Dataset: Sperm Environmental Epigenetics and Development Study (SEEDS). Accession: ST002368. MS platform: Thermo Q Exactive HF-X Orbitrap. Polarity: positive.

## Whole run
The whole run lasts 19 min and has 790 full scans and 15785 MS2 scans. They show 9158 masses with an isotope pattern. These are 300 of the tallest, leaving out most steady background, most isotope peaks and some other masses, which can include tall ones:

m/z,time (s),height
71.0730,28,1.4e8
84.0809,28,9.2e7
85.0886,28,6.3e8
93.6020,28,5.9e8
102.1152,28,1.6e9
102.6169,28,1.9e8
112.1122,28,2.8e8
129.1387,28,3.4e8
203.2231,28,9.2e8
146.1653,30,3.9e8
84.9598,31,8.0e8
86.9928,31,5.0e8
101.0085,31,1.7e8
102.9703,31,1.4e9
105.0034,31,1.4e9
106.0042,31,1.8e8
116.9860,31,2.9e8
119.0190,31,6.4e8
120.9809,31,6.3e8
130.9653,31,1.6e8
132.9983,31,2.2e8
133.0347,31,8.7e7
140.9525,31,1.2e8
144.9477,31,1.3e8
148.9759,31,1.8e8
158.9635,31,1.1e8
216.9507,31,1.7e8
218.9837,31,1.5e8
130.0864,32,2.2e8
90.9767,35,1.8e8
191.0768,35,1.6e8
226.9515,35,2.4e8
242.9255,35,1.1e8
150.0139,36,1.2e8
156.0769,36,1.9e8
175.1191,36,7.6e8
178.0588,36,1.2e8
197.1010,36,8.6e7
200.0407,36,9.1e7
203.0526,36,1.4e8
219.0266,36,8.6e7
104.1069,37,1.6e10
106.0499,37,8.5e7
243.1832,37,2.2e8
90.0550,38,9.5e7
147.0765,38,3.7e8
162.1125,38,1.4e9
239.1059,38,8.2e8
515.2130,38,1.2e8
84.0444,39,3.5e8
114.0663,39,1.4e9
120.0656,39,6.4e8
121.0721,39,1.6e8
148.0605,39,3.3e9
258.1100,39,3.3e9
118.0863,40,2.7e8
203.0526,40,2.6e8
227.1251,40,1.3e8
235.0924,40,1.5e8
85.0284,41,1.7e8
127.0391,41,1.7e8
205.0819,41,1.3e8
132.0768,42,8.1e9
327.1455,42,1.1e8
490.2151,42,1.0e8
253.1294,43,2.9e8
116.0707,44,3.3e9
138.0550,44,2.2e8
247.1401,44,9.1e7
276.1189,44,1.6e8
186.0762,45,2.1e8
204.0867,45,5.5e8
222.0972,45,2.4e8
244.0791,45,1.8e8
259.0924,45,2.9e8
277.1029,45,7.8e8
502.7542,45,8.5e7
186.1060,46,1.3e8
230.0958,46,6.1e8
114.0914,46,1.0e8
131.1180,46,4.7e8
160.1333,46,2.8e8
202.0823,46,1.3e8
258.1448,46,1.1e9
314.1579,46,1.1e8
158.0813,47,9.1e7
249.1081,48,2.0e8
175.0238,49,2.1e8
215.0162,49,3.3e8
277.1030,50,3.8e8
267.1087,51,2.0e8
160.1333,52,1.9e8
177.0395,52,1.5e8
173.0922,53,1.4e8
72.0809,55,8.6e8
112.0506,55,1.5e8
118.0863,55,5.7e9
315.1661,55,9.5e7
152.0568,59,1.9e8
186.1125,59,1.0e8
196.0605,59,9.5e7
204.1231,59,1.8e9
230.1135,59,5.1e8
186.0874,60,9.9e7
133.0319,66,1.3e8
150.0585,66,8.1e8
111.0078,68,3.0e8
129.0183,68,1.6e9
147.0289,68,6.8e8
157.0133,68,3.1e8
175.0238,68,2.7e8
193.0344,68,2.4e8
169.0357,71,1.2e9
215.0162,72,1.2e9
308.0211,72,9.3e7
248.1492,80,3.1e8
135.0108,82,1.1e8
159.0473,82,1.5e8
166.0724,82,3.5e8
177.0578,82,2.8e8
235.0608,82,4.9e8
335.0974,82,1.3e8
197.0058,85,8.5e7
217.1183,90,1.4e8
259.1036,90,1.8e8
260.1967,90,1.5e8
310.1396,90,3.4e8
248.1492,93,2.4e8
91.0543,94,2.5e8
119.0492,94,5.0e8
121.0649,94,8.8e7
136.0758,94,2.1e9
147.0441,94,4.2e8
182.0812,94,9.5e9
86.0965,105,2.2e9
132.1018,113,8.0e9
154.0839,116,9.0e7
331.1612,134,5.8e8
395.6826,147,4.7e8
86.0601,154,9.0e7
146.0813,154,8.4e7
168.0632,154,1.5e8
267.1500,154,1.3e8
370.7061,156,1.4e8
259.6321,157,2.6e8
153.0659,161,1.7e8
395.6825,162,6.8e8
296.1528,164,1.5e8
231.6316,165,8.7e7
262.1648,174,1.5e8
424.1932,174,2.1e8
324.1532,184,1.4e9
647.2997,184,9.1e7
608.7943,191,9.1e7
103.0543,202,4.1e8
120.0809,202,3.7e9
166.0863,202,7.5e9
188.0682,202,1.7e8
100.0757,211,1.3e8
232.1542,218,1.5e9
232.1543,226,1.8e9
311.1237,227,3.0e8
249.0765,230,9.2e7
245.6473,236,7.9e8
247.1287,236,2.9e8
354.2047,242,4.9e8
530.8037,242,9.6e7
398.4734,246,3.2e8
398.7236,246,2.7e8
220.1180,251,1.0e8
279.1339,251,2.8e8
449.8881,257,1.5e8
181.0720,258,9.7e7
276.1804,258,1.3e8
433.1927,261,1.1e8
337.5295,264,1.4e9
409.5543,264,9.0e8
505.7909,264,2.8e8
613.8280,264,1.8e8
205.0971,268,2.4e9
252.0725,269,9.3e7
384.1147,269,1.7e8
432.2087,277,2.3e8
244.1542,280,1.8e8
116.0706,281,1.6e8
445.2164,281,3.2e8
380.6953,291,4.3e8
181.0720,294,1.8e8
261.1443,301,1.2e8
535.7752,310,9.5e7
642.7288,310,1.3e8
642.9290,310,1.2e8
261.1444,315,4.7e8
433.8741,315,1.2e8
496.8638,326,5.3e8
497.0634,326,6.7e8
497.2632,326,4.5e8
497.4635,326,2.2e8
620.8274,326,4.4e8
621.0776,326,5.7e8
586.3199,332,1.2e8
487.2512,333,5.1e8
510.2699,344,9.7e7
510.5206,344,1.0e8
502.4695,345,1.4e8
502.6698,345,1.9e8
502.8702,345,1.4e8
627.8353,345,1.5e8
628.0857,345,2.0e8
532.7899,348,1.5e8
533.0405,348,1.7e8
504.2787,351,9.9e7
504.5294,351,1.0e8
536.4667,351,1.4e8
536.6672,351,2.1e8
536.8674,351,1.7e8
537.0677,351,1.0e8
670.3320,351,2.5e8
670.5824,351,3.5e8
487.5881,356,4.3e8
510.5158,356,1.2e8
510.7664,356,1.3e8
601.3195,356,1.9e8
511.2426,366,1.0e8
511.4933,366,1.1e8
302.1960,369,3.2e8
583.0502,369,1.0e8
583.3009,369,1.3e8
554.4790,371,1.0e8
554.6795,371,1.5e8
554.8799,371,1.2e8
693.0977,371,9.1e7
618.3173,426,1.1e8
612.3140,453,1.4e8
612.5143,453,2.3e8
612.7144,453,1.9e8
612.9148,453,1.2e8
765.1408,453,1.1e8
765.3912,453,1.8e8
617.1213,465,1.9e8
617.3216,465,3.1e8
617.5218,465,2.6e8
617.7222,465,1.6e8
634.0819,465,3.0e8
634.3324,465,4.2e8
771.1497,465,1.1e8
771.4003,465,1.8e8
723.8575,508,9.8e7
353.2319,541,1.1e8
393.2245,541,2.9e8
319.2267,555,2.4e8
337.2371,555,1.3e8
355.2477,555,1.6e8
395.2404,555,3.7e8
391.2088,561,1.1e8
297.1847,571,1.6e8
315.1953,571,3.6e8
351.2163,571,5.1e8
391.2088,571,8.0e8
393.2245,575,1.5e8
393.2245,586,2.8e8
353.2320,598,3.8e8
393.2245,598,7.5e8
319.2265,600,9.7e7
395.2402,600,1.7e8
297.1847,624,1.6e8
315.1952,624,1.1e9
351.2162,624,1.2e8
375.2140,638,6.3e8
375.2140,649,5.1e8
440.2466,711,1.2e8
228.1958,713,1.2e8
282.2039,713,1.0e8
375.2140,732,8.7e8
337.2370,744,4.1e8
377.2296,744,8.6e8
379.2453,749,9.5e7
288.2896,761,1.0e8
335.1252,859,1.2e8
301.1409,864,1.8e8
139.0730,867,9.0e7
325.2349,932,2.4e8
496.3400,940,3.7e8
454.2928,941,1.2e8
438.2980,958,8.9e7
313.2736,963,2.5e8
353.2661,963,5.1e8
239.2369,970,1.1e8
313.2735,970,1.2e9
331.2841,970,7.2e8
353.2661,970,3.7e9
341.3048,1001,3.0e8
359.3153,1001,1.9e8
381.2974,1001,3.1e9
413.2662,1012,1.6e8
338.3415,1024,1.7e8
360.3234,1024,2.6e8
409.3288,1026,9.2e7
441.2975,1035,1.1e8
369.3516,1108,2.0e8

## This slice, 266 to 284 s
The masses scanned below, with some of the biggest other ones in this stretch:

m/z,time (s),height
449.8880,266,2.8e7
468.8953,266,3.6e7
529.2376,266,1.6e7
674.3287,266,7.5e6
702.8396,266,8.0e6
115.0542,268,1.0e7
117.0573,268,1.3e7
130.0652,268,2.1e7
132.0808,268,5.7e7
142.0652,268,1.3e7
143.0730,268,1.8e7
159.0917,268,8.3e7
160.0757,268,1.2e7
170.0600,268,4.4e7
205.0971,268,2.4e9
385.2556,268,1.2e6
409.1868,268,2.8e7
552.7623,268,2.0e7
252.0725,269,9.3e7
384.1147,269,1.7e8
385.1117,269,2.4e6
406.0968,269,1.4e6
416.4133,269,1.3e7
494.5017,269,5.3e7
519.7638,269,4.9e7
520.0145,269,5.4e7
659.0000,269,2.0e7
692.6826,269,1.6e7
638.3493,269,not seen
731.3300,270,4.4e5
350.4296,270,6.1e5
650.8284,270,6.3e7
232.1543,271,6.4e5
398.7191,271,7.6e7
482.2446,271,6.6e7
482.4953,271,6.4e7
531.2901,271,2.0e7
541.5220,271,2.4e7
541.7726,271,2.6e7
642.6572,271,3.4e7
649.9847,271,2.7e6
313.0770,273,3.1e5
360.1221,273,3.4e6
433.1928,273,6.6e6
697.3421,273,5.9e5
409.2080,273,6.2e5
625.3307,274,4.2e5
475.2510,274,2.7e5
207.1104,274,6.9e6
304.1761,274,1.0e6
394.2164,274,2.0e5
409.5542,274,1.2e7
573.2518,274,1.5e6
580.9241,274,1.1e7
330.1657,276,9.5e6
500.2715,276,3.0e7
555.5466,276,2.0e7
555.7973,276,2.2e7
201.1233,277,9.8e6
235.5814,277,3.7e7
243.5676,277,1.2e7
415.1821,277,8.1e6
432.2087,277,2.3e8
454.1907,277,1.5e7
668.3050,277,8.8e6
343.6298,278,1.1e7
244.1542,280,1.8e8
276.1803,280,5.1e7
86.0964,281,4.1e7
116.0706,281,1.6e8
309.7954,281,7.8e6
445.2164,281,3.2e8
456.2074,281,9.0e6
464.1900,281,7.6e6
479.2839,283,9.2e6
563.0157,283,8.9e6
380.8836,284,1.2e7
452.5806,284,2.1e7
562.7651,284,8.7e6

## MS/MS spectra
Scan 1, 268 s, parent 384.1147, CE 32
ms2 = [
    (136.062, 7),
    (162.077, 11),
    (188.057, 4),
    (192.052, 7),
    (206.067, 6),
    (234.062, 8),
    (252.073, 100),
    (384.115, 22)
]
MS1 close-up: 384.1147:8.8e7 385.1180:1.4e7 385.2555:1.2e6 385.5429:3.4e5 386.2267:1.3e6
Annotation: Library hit: S-N6-succinyladenosine; C14H17N5O8; [M+H]+; O=C(O)CC(Nc1ncnc2c1ncn2C1OC(CO)C(O)C1O)C(=O)O. (Nucleosides, nucleotides, and analogues > Purine nucleosides).
Fragment ions:
  136.062 C5H6N5+ protonated adenine
  162.077 C7H8N5+
  188.057 C8H6N5O+
  192.052 C7H6N5O2+
  206.067 C8H8N5O2+
  234.062 C9H8N5O3+
  252.073 C9H10N5O4+
  384.115 C14H18N5O8+ (precursor)

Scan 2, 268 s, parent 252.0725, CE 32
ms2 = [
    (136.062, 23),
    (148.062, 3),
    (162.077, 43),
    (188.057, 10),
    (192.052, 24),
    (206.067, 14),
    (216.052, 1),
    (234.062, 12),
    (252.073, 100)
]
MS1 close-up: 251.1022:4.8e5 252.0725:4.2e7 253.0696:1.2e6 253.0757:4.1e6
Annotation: Elutes with scan 1, which has this ion among its fragments, so it may be a piece broken off in the ion source. Without that clue: Ion formula C9H10N5O4+; adduct and structure open. (p = 1.00). Likely class: Carboxylic acids and derivatives.
Fragment ions:
  136.062 C5H6N5+
  148.062 C6H6N5+
  162.077 C7H8N5+
  188.057 C8H6N5O+
  192.052 C7H6N5O2+
  206.067 C8H8N5O2+
  234.062 C9H8N5O3+
  252.073 C9H10N5O4+ (precursor)

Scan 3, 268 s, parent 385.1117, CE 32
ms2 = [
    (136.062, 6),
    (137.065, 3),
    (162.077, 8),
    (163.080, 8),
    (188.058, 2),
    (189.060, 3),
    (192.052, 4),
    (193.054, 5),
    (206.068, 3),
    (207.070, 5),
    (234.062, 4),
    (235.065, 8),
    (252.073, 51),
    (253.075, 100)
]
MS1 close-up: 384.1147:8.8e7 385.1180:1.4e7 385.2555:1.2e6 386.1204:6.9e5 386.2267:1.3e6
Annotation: By mass alone: 162.077 C7H8N5+, 136.062 C5H6N5+. The spectrum may be mixed.

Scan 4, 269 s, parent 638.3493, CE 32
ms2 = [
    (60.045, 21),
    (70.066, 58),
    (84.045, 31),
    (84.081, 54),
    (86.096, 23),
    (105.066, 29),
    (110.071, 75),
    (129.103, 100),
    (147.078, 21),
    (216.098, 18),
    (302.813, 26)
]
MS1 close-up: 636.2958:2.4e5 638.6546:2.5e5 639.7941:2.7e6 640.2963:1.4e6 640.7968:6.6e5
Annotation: Ranked ion formulas (unconfirmed): C28H52N3O13+ 0.09. By mass alone: 129.103 C6H13N2O+, 110.071 C5H8N3+, 105.066 C3H9N2O2+, 86.096 C5H12N+, 84.081 C5H10N+, 84.045 C4H6NO+, 70.066 C4H8N+. Commonly read as 110.071 (histidine immonium), 86.096 (leucine or isoleucine immonium), 84.081 (lysine or pipecolate immonium), though other structures fit.

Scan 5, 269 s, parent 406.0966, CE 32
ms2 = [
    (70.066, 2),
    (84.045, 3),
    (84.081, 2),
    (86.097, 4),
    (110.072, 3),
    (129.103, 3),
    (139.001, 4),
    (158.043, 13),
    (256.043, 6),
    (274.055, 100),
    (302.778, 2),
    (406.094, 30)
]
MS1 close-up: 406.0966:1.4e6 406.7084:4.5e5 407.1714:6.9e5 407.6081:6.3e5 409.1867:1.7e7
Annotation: Appears at about the same time as scan 1, and the two masses fit one molecule, C14H17N5O8, as [M+H]+ there and [M+Na]+ here. [M+Na]+ of C14H17N5O8, probably S-N6-succinyladenosine, O=C(O)CC(Nc1ncnc2c1ncn2C1OC(CO)C(O)C1O)C(=O)O. (p = 0.87). Likely class: Purine nucleosides.
Fragment ions:
  256.043 C8H11NNaO7+
  274.055 C9H9N5NaO4+
  406.094 C14H17N5NaO8+ (precursor)
Structure candidates for C14H17N5O8 [M+Na]+, most likely first:
  S-N6-succinyladenosine, O=C(O)CC(Nc1ncnc2c1ncn2C1OC(CO)C(O)C1O)C(=O)O: 87%
  not listed: 13%

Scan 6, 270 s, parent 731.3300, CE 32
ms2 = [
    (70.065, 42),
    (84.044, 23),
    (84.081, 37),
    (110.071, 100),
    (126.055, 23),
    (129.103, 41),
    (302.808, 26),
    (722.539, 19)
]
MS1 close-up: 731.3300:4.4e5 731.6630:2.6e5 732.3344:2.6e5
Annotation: Ranked ion formulas (unconfirmed): C40H51N4O5S2+ 0.18. By mass alone: 129.103 C6H13N2O+, 126.055 C6H8NO2+, 110.071 C5H8N3+, 84.081 C5H10N+, 84.044 C4H6NO+, 70.065 C4H8N+. Commonly read as 110.071 (histidine immonium), 84.081 (lysine or pipecolate immonium), 84.044 (glutamate or glutamine fragment), though other structures fit.

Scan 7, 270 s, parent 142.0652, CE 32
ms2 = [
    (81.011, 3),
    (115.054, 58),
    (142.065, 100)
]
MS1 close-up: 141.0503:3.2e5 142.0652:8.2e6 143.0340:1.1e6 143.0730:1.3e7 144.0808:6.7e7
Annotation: Ion formula C10H8N+; adduct and structure open. A better scan would help confirm this. (p = 0.95).
Fragment ions:
  115.054 C9H7+
  142.065 C10H8N+ (precursor)

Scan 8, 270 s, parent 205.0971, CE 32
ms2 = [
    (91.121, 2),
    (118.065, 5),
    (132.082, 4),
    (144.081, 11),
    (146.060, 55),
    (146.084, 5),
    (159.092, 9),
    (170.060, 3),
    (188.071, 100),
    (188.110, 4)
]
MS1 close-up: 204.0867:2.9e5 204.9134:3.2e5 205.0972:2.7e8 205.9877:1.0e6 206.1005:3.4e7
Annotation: Neutral formula C11H12N2O2 ([M+H]+); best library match Tryptophan, SMILES NC(Cc1c[nH]c2ccccc12)C(=O)O. Could also be O=C(O)CNCc1c[nH]c2ccccc12. Compound class: Indoles and derivatives.
Fragment ions:
  118.065 C8H8N+
  132.082 C9H10N+
  144.081 C10H10N+
  146.060 C9H8NO+
  159.092 C10H11N2+
  170.060 C11H8NO+
  188.071 C11H10NO2+

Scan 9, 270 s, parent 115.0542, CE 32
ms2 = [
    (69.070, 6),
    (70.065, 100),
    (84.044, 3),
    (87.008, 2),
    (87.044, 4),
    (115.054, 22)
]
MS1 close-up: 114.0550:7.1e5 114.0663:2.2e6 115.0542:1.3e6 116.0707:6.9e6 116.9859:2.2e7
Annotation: Comes out with scan 7, which has this ion among its fragments, so it may be a piece broken off in the ion source. Going by this scan only: Not annotated.

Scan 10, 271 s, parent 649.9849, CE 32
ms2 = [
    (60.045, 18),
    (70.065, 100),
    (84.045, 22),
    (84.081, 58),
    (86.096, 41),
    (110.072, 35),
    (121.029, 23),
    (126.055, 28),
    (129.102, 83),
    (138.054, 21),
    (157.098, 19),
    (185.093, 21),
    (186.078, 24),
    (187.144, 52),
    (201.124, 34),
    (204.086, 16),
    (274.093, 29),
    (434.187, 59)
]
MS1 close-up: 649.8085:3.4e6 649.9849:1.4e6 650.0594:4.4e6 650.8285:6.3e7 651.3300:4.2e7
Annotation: By mass alone: 157.098 C7H13N2O2+, 129.102 C6H13N2O+, 126.055 C6H8NO2+, 86.096 C5H12N+, 84.081 C5H10N+, 84.045 C4H6NO+, 70.065 C4H8N+, 60.045 C2H6NO+. Commonly read as 86.096 (leucine or isoleucine immonium), 84.081 (lysine or pipecolate immonium), 84.045 (glutamate or glutamine fragment), though other structures fit. The spectrum may be mixed.

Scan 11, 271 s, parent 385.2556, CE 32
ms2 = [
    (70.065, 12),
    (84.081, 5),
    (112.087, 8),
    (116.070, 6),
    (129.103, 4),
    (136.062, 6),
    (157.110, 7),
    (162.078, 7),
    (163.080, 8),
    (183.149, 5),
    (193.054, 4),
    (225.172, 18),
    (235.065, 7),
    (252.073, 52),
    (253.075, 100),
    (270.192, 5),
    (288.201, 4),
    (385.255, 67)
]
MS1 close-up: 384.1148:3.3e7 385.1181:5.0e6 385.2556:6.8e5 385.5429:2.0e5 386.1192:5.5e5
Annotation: Best ion formula, uncertain: C17H33N6O4+. Much of the strong signal is not assigned to this ion. The spectrum may be mixed.

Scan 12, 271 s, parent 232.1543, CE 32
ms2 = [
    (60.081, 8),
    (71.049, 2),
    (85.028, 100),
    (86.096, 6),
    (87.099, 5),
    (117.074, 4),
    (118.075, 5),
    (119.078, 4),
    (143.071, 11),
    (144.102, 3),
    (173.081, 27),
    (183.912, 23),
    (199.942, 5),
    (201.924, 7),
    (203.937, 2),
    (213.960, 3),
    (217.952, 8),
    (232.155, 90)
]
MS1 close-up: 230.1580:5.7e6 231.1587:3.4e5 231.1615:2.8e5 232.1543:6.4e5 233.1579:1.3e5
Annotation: Fragments are those of a acylcarnitine. Mass fits CAR 4:0, C11H21NO4, as [M+H]+. The spectrum gives chain length, not branching or attachment site.
Fragment ions:
  60.081 C3H10N+
  85.028 C4H5O2+
  86.096 C5H12N+
  143.071 C7H11O3+
  173.081 C8H13O4+
  232.155 C11H22NO4+ (precursor)

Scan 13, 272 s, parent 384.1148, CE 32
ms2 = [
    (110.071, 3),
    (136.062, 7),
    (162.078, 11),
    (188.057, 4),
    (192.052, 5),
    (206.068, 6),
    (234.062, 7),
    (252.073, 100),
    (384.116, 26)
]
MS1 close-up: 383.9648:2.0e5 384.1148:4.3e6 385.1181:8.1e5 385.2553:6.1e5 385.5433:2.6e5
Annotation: [M+H]+, C14H17N5O8, O=C(O)CC(Nc1ncnc2c1ncn2C1OC(CO)C(O)C1O)C(=O)O, S-N6-succinyladenosine [level 2] Isomers are not excluded. Class: Nucleosides, nucleotides, and analogues > Purine nucleosides.
Fragment ions:
  136.062 C5H6N5+ protonated adenine
  162.078 C7H8N5+
  188.057 C8H6N5O+
  192.052 C7H6N5O2+
  206.068 C8H8N5O2+
  252.073 C9H10N5O4+
  384.116 C14H18N5O8+ (precursor)

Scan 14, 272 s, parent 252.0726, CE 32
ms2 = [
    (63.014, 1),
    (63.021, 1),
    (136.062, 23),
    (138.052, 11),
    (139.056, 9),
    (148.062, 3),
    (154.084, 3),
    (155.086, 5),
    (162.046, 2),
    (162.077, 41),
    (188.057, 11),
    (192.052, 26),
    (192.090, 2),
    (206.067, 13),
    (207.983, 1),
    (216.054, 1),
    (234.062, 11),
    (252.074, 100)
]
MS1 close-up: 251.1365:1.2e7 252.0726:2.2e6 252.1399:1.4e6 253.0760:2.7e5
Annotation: Comes out with scan 1, whose fragments include this mass, so it may be a piece formed before the scan. Without that clue: Ion formula C9H10N5O4+; adduct and structure open. (p = 1.00). Likely class: Carboxylic acids and derivatives.
Fragment ions:
  136.062 C5H6N5+
  148.062 C6H6N5+
  162.077 C7H8N5+
  188.057 C8H6N5O+
  192.052 C7H6N5O2+
  206.067 C8H8N5O2+
  234.062 C9H8N5O3+
  252.074 C9H10N5O4+ (precursor)

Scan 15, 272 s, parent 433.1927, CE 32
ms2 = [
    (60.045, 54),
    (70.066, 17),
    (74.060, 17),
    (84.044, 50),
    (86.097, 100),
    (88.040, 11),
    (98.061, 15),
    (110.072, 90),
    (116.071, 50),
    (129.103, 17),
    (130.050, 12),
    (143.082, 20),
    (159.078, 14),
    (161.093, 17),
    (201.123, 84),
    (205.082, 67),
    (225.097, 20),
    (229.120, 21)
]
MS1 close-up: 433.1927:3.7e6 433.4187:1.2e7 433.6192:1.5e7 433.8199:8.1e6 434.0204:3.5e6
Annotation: Likely formula C17H28N4O9 ([M+H]+, ion C17H29N4O9+). (p = 0.92). Likely class: Polypeptides.
Fragment ions:
  60.045 C2H6NO+
  70.066 C4H8N+
  74.060 C3H8NO+
  84.044 C4H6NO+
  86.097 C5H12N+
  88.040 C3H6NO2+
  98.061 C5H8NO+
  110.072 C5H8N3+
  116.071 C5H10NO2+
  129.103 C6H13N2O+
  130.050 C5H8NO3+
  143.082 C6H11N2O2+
  201.123 C9H17N2O3+
  205.082 C7H13N2O5+
  225.097 C8H17O7+
  229.120 C13H15N3O+•

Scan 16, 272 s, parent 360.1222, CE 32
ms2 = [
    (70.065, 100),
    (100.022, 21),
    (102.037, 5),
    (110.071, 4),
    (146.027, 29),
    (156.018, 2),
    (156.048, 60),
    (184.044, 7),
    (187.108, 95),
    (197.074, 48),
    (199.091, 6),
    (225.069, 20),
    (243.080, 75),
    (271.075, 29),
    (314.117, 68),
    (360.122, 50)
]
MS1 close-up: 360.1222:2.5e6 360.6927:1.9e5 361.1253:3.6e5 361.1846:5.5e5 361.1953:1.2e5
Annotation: Likely formula C14H21N3O6S ([M+H]+, ion C14H22N3O6S+). (p = 0.94).
Fragment ions:
  70.065 C4H8N+
  100.022 C4H6NS+
  102.037 C4H8NS+
  146.027 C5H8NO2S+
  156.048 C7H10NOS+
  187.108 C8H15N2O3+
  197.074 C9H13N2OS+
  199.091 C9H15N2OS+
  225.069 C10H13N2O2S+
  243.080 C10H15N2O3S+
  271.075 C11H15N2O4S+
  314.117 C13H20N3O4S+
  360.122 C14H22N3O6S+ (precursor)

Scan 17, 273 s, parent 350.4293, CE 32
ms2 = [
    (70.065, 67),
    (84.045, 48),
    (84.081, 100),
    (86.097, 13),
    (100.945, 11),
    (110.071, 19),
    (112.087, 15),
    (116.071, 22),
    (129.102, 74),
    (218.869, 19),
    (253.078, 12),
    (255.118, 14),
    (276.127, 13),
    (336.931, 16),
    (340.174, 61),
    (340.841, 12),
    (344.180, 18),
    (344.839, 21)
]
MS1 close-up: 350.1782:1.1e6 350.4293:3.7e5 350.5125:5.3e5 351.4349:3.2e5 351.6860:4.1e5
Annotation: By mass alone: 129.102 C6H13N2O+, 116.071 C5H10NO2+, 110.071 C5H8N3+, 86.097 C5H12N+, 84.081 C5H10N+, 84.045 C4H6NO+, 70.065 C4H8N+. Commonly read as 110.071 (histidine immonium), 84.081 (lysine or pipecolate immonium), 84.045 (glutamate or glutamine fragment), though other structures fit. The spectrum may be mixed.

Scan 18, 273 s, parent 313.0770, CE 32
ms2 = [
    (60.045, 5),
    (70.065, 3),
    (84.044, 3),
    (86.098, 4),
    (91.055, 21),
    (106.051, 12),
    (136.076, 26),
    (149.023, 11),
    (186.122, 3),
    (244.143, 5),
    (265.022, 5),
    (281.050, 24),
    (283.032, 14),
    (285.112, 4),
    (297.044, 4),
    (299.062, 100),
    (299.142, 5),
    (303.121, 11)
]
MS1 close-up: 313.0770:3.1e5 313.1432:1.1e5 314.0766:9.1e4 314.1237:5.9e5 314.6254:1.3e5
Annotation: By mass alone: 91.055 C7H7+. Commonly read as 91.055 (benzyl or tropylium), though other structures fit.

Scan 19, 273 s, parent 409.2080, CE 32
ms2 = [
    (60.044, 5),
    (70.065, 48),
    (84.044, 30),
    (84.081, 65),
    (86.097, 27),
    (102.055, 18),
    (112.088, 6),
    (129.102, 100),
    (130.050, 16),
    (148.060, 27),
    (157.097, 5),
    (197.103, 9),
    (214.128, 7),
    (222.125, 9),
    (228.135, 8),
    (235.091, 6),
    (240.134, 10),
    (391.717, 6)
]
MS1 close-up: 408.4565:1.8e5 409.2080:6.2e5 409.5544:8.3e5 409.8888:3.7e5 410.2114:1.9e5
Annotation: Best ion formula, uncertain: C19H29N4O6+. (p = 0.59) The spectrum may be mixed.
Fragment ions:
  60.044 C2H6NO+
  70.065 C4H8N+
  84.044 C4H6NO+
  84.081 C5H10N+
  86.097 C5H12N+
  102.055 C4H8NO2+
  129.102 C6H13N2O+
  130.050 C5H8NO3+
  148.060 C5H10NO4+
  157.097 C7H13N2O2+
  197.103 C8H13N4O2+
  228.135 C10H18N3O3+
  240.134 C11H18N3O3+

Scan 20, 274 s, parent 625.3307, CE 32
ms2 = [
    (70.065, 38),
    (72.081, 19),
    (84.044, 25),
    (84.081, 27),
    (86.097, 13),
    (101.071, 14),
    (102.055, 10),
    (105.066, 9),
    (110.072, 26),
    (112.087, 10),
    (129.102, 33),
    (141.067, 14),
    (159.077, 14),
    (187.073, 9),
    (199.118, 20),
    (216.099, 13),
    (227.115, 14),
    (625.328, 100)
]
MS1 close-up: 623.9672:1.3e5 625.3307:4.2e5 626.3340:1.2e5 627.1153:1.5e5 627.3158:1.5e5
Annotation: By mass alone: 129.102 C6H13N2O+, 112.087 C5H10N3+, 110.072 C5H8N3+, 105.066 C3H9N2O2+, 102.055 C4H8NO2+, 101.071 C4H9N2O+, 86.097 C5H12N+, 84.081 C5H10N+, 84.044 C4H6NO+, 72.081 C4H10N+, 70.065 C4H8N+. Commonly read as 110.072 (histidine immonium), 86.097 (leucine or isoleucine immonium), 84.081 (lysine or pipecolate immonium), though other structures fit.

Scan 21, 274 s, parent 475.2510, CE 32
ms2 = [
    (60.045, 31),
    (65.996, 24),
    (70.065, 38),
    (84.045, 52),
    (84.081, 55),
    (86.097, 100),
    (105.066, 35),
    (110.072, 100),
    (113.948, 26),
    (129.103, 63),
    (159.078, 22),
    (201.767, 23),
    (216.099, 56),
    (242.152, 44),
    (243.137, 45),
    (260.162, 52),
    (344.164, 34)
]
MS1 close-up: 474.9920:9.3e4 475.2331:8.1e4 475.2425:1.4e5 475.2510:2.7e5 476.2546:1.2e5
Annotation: Likely formula C19H34N6O8 ([M+H]+, ion C19H35N6O8+). (p = 0.92) Likely class: Polypeptides. A better scan would help confirm this. The spectrum may be mixed.
Fragment ions:
  60.045 C2H6NO+
  70.065 C4H8N+
  84.045 C4H6NO+
  84.081 C5H10N+
  86.097 C5H12N+
  105.066 C3H9N2O2+
  110.072 C5H8N3+
  129.103 C6H13N2O+
  243.137 C14H17N3O+•
Structure candidates for C19H34N6O8 [M+H]+, most likely first:
  CC(C)CC(NC(=O)C(CCC(N)=O)NC(=O)C(CCC(N)=O)NC(=O)C(N)CO)C(=O)O (in silico): 12%
  not listed: 88%

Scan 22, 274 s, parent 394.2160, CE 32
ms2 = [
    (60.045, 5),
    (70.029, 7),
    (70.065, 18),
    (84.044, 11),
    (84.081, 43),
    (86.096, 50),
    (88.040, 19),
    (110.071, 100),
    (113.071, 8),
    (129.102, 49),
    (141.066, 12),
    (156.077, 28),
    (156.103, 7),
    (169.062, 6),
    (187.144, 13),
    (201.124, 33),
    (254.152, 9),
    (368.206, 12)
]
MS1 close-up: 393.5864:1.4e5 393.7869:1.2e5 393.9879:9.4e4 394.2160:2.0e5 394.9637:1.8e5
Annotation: Ranked ion formulas (unconfirmed): C20H32N3O3S+ 0.54. The first would be C20H31N3O3S as [M+H]+. Assuming C20H32N3O3S+: assigned ions: 201.124 C9H17N2O3+, 187.144 C9H19N2O2+, 156.077 C6H10N3O2+, 141.066 C6H9N2O2+, 129.102 C6H13N2O+, 113.071 C5H9N2O+, 110.071 C5H8N3+, 88.040 C3H6NO2+, 86.096 C5H12N+, 84.081 C5H10N+, 84.044 C4H6NO+, 70.065 C4H8N+, 70.029 C3H4NO+, 60.045 C2H6NO+. The spectrum may be mixed.

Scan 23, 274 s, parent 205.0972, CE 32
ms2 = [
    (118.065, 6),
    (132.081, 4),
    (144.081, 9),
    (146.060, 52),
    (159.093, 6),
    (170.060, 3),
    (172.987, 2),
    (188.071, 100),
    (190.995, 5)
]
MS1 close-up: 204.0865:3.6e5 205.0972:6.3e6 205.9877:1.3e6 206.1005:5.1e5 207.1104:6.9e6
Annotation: [M+H]+, C11H12N2O2, NC(Cc1c[nH]c2ccccc12)C(=O)O, Tryptophan [level 2] The spectrum does not separate it from O=C(O)CNCc1c[nH]c2ccccc12. Class: Organoheterocyclic compounds / Indoles and derivatives.
Fragment ions:
  118.065 C8H8N+
  132.081 C9H10N+
  144.081 C10H10N+
  146.060 C9H8NO+
  170.060 C11H8NO+
  188.071 C11H10NO2+

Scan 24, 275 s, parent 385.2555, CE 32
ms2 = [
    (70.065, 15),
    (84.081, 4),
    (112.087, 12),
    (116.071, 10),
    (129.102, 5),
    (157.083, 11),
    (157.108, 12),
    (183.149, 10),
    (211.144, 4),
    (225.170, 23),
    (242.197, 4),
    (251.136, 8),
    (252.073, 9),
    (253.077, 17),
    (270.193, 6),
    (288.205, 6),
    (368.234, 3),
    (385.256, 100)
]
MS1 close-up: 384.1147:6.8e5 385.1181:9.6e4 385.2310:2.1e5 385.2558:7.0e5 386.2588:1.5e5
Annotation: Likely formula C17H32N6O4 ([M+H]+, ion C17H33N6O4+). (p = 0.98). Likely class: Carboxylic acids and derivatives.
Fragment ions:
  70.065 C4H8N+
  84.081 C5H10N+
  112.087 C5H10N3+
  116.071 C5H10NO2+
  129.102 C6H13N2O+
  157.108 C6H13N4O+
  183.149 C10H19N2O+
  211.144 C11H19N2O2+
  225.170 C11H21N4O+
  242.197 C11H24N5O+
  270.193 C12H24N5O2+
  385.256 C17H33N6O4+ (precursor)
Structure candidates for C17H32N6O4 [M+H]+, most likely first:
  Arg-Ile-Pro, CCC(C)C(NC(=O)C(N)CCCN=C(N)N)C(=O)N1CCCC1C(=O)O: 11%
  not listed: 89%

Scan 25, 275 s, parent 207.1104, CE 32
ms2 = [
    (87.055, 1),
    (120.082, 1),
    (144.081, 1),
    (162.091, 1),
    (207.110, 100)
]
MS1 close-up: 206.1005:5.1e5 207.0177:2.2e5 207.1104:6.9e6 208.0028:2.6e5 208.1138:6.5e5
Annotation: Ion formula C9H16N2NaO2+; adduct and structure open. This ion alone may not settle the call.

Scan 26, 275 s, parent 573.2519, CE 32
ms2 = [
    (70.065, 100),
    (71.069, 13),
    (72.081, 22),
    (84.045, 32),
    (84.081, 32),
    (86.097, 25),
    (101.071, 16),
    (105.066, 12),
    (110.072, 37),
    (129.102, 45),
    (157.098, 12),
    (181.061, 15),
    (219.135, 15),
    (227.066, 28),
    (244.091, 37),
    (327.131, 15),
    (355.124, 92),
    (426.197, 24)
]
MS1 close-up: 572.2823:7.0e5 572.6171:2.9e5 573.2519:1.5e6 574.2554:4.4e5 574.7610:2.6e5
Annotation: Ranked ion formulas (unconfirmed): C23H37N6O11+ 0.55. The first would be C23H36N6O11 as [M+H]+. Assuming C23H37N6O11+: peaks explained: 426.197 C17H32NO11+, 327.131 C13H19N4O6+, 227.066 C9H11N2O5+, 219.135 C10H15N6+, 181.061 C8H9N2O3+, 129.102 C6H13N2O+, 110.072 C5H8N3+, 105.066 C3H9N2O2+, 101.071 C4H9N2O+, 86.097 C5H12N+, 84.081 C5H10N+, 84.045 C4H6NO+, 72.081 C4H10N+, 70.065 C4H8N+.

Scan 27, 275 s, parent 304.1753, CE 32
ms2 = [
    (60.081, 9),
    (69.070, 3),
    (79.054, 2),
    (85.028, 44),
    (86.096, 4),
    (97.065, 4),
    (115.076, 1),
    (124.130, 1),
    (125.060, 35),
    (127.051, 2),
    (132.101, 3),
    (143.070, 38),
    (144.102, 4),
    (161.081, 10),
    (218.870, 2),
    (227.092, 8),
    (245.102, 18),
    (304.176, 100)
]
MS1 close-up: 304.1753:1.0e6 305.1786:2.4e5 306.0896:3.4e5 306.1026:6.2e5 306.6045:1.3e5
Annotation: [M+H]+ of CAR 7:1;O2, C14H25NO6 (rule-based lipid annotation).
Fragment ions:
  60.081 C3H10N+
  69.070 C5H9+
  79.054 C6H7+
  85.028 C4H5O2+
  86.096 C5H12N+
  97.065 C6H9O+
  125.060 C7H9O2+
  132.101 C6H14NO2+
  143.070 C7H11O3+
  144.102 C7H14NO2+
  161.081 C7H13O4+
  227.092 C11H15O5+
  245.102 C11H17O6+
  304.176 C14H26NO6+ (precursor)

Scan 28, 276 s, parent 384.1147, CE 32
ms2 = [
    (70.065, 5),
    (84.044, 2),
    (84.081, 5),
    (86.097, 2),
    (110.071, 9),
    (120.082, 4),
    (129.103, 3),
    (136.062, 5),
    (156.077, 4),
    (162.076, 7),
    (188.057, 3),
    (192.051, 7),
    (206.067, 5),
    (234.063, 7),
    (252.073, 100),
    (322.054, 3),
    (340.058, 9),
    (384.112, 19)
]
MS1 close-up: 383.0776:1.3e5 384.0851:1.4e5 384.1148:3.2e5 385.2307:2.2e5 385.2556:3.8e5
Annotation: C14H17N5O8, [M+H]+: S-N6-succinyladenosine or an isomer (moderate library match). O=C(O)CC(Nc1ncnc2c1ncn2C1OC(CO)C(O)C1O)C(=O)O. (Nucleosides, nucleotides, and analogues / Purine nucleosides).
Fragment ions:
  136.062 C5H6N5+
  162.076 C6H12NO4+
  188.057 C8H6N5O+
  206.067 C8H8N5O2+
  234.063 C9H8N5O3+
  252.073 C9H10N5O4+
  384.112 C14H18N5O8+ (precursor)

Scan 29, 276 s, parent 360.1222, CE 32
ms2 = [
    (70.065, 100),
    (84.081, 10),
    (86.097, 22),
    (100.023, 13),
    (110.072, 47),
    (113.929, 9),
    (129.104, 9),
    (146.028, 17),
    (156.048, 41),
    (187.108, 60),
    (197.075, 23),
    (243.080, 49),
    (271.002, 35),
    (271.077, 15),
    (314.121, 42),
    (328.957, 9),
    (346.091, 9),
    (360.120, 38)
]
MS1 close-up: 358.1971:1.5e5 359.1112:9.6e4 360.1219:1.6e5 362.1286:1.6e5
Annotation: Likely formula C14H21N3O6S ([M+H]+, ion C14H22N3O6S+). (p = 0.91).
Fragment ions:
  70.065 C4H8N+
  84.081 C5H10N+
  86.097 C5H12N+
  100.023 C4H6NS+
  110.072 C5H8N3+
  146.028 C5H8NO2S+
  156.048 C7H10NOS+
  187.108 C8H15N2O3+
  197.075 C9H13N2OS+
  243.080 C10H15N2O3S+
  271.077 C14H13N3OS+•
  360.120 C14H22N3O6S+ (precursor)

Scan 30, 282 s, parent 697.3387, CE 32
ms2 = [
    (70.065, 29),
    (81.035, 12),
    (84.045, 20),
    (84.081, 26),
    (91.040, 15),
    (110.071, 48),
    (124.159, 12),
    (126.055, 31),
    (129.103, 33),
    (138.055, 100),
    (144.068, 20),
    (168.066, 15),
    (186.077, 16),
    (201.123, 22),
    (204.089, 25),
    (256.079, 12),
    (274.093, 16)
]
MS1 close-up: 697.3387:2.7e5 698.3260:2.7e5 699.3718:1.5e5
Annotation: By mass alone: 168.066 C8H10NO3+, 138.055 C7H8NO2+, 129.103 C6H13N2O+, 126.055 C6H8NO2+, 110.071 C5H8N3+, 84.081 C5H10N+, 84.045 C4H6NO+, 70.065 C4H8N+. Commonly read as 110.071 (histidine immonium), 84.081 (lysine or pipecolate immonium), 84.045 (glutamate or glutamine fragment), though other structures fit.

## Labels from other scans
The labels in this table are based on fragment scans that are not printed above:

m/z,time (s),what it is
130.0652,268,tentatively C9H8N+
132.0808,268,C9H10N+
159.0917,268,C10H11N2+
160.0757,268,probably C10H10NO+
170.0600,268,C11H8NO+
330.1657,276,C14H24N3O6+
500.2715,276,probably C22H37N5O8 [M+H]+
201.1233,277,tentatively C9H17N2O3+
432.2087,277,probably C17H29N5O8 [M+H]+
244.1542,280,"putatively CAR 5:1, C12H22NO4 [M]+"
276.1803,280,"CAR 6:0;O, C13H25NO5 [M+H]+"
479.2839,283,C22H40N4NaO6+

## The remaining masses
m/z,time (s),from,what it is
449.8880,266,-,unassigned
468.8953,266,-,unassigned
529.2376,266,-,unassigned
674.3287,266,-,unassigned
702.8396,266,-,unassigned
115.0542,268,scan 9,unassigned
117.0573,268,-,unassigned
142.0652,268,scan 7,probably C10H8N+
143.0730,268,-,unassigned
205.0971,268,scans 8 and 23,"putatively Tryptophan or an isomer, C11H12N2O2 [M+H]+"
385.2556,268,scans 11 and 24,probably C17H32N6O4 [M+H]+
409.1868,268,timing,probably [2M+H]+ of the molecule that gives 205.0971 (putatively Tryptophan or an isomer)
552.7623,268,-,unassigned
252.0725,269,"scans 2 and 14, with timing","C9H10N5O4+, probably an in-source fragment of the molecule that gives 384.1147 (putatively S-N6-succinyladenosine)"
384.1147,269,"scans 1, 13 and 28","putatively S-N6-succinyladenosine, C14H17N5O8 [M+H]+"
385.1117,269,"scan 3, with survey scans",probably an isotope peak of 384.1147
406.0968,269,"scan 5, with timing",probably [M+Na]+ of the molecule that gives 384.1147 (putatively S-N6-succinyladenosine)
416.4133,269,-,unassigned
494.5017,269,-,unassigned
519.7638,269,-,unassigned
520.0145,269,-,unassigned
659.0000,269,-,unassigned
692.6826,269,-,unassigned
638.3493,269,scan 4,unassigned
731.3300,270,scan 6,unassigned
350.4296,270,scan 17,unassigned
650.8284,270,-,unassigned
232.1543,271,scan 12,"CAR 4:0, C11H21NO4 [M+H]+"
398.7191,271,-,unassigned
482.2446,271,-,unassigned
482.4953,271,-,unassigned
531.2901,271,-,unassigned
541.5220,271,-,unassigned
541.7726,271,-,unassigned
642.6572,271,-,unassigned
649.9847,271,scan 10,unassigned
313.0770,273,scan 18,unassigned
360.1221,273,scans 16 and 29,probably C14H21N3O6S [M+H]+
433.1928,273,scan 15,probably C17H28N4O9 [M+H]+
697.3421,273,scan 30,unassigned
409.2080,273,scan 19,tentatively C19H29N4O6+ (the spectrum may be mixed)
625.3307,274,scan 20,unassigned
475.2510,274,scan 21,probably C19H34N6O8 [M+H]+ (the spectrum may be mixed)
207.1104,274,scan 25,probably C9H16N2NaO2+
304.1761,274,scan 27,"CAR 7:1;O2, C14H25NO6 [M+H]+"
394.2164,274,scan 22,unassigned
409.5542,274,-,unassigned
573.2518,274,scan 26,unassigned
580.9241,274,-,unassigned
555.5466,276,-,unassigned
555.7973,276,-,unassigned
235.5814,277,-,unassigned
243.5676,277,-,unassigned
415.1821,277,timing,probably [M+H-NH3]+ of the molecule that gives 432.2087 (C17H29N5O8)
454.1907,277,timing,probably [M+Na]+ of the molecule that gives 432.2087 (C17H29N5O8)
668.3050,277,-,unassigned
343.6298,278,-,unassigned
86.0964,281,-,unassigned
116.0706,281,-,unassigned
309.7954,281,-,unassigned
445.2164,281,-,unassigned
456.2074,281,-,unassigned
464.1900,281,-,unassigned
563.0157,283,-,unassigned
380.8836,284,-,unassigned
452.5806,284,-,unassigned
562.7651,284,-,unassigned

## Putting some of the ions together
- At 268 s, 2 masses probably come from one molecule, putatively Tryptophan or an isomer (C11H12N2O2): 205.0971 [M+H]+ and 409.1868 [2M+H]+.
- At 269 s, 3 masses probably come from one molecule, putatively S-N6-succinyladenosine (C14H17N5O8): 384.1147 [M+H]+, 406.0968 [M+Na]+ and 252.0725 fragment.
- At 277 s, 3 masses probably come from one molecule, C17H29N5O8: 432.2087 [M+H]+, 454.1907 [M+Na]+ and 415.1821 [M+H-NH3]+.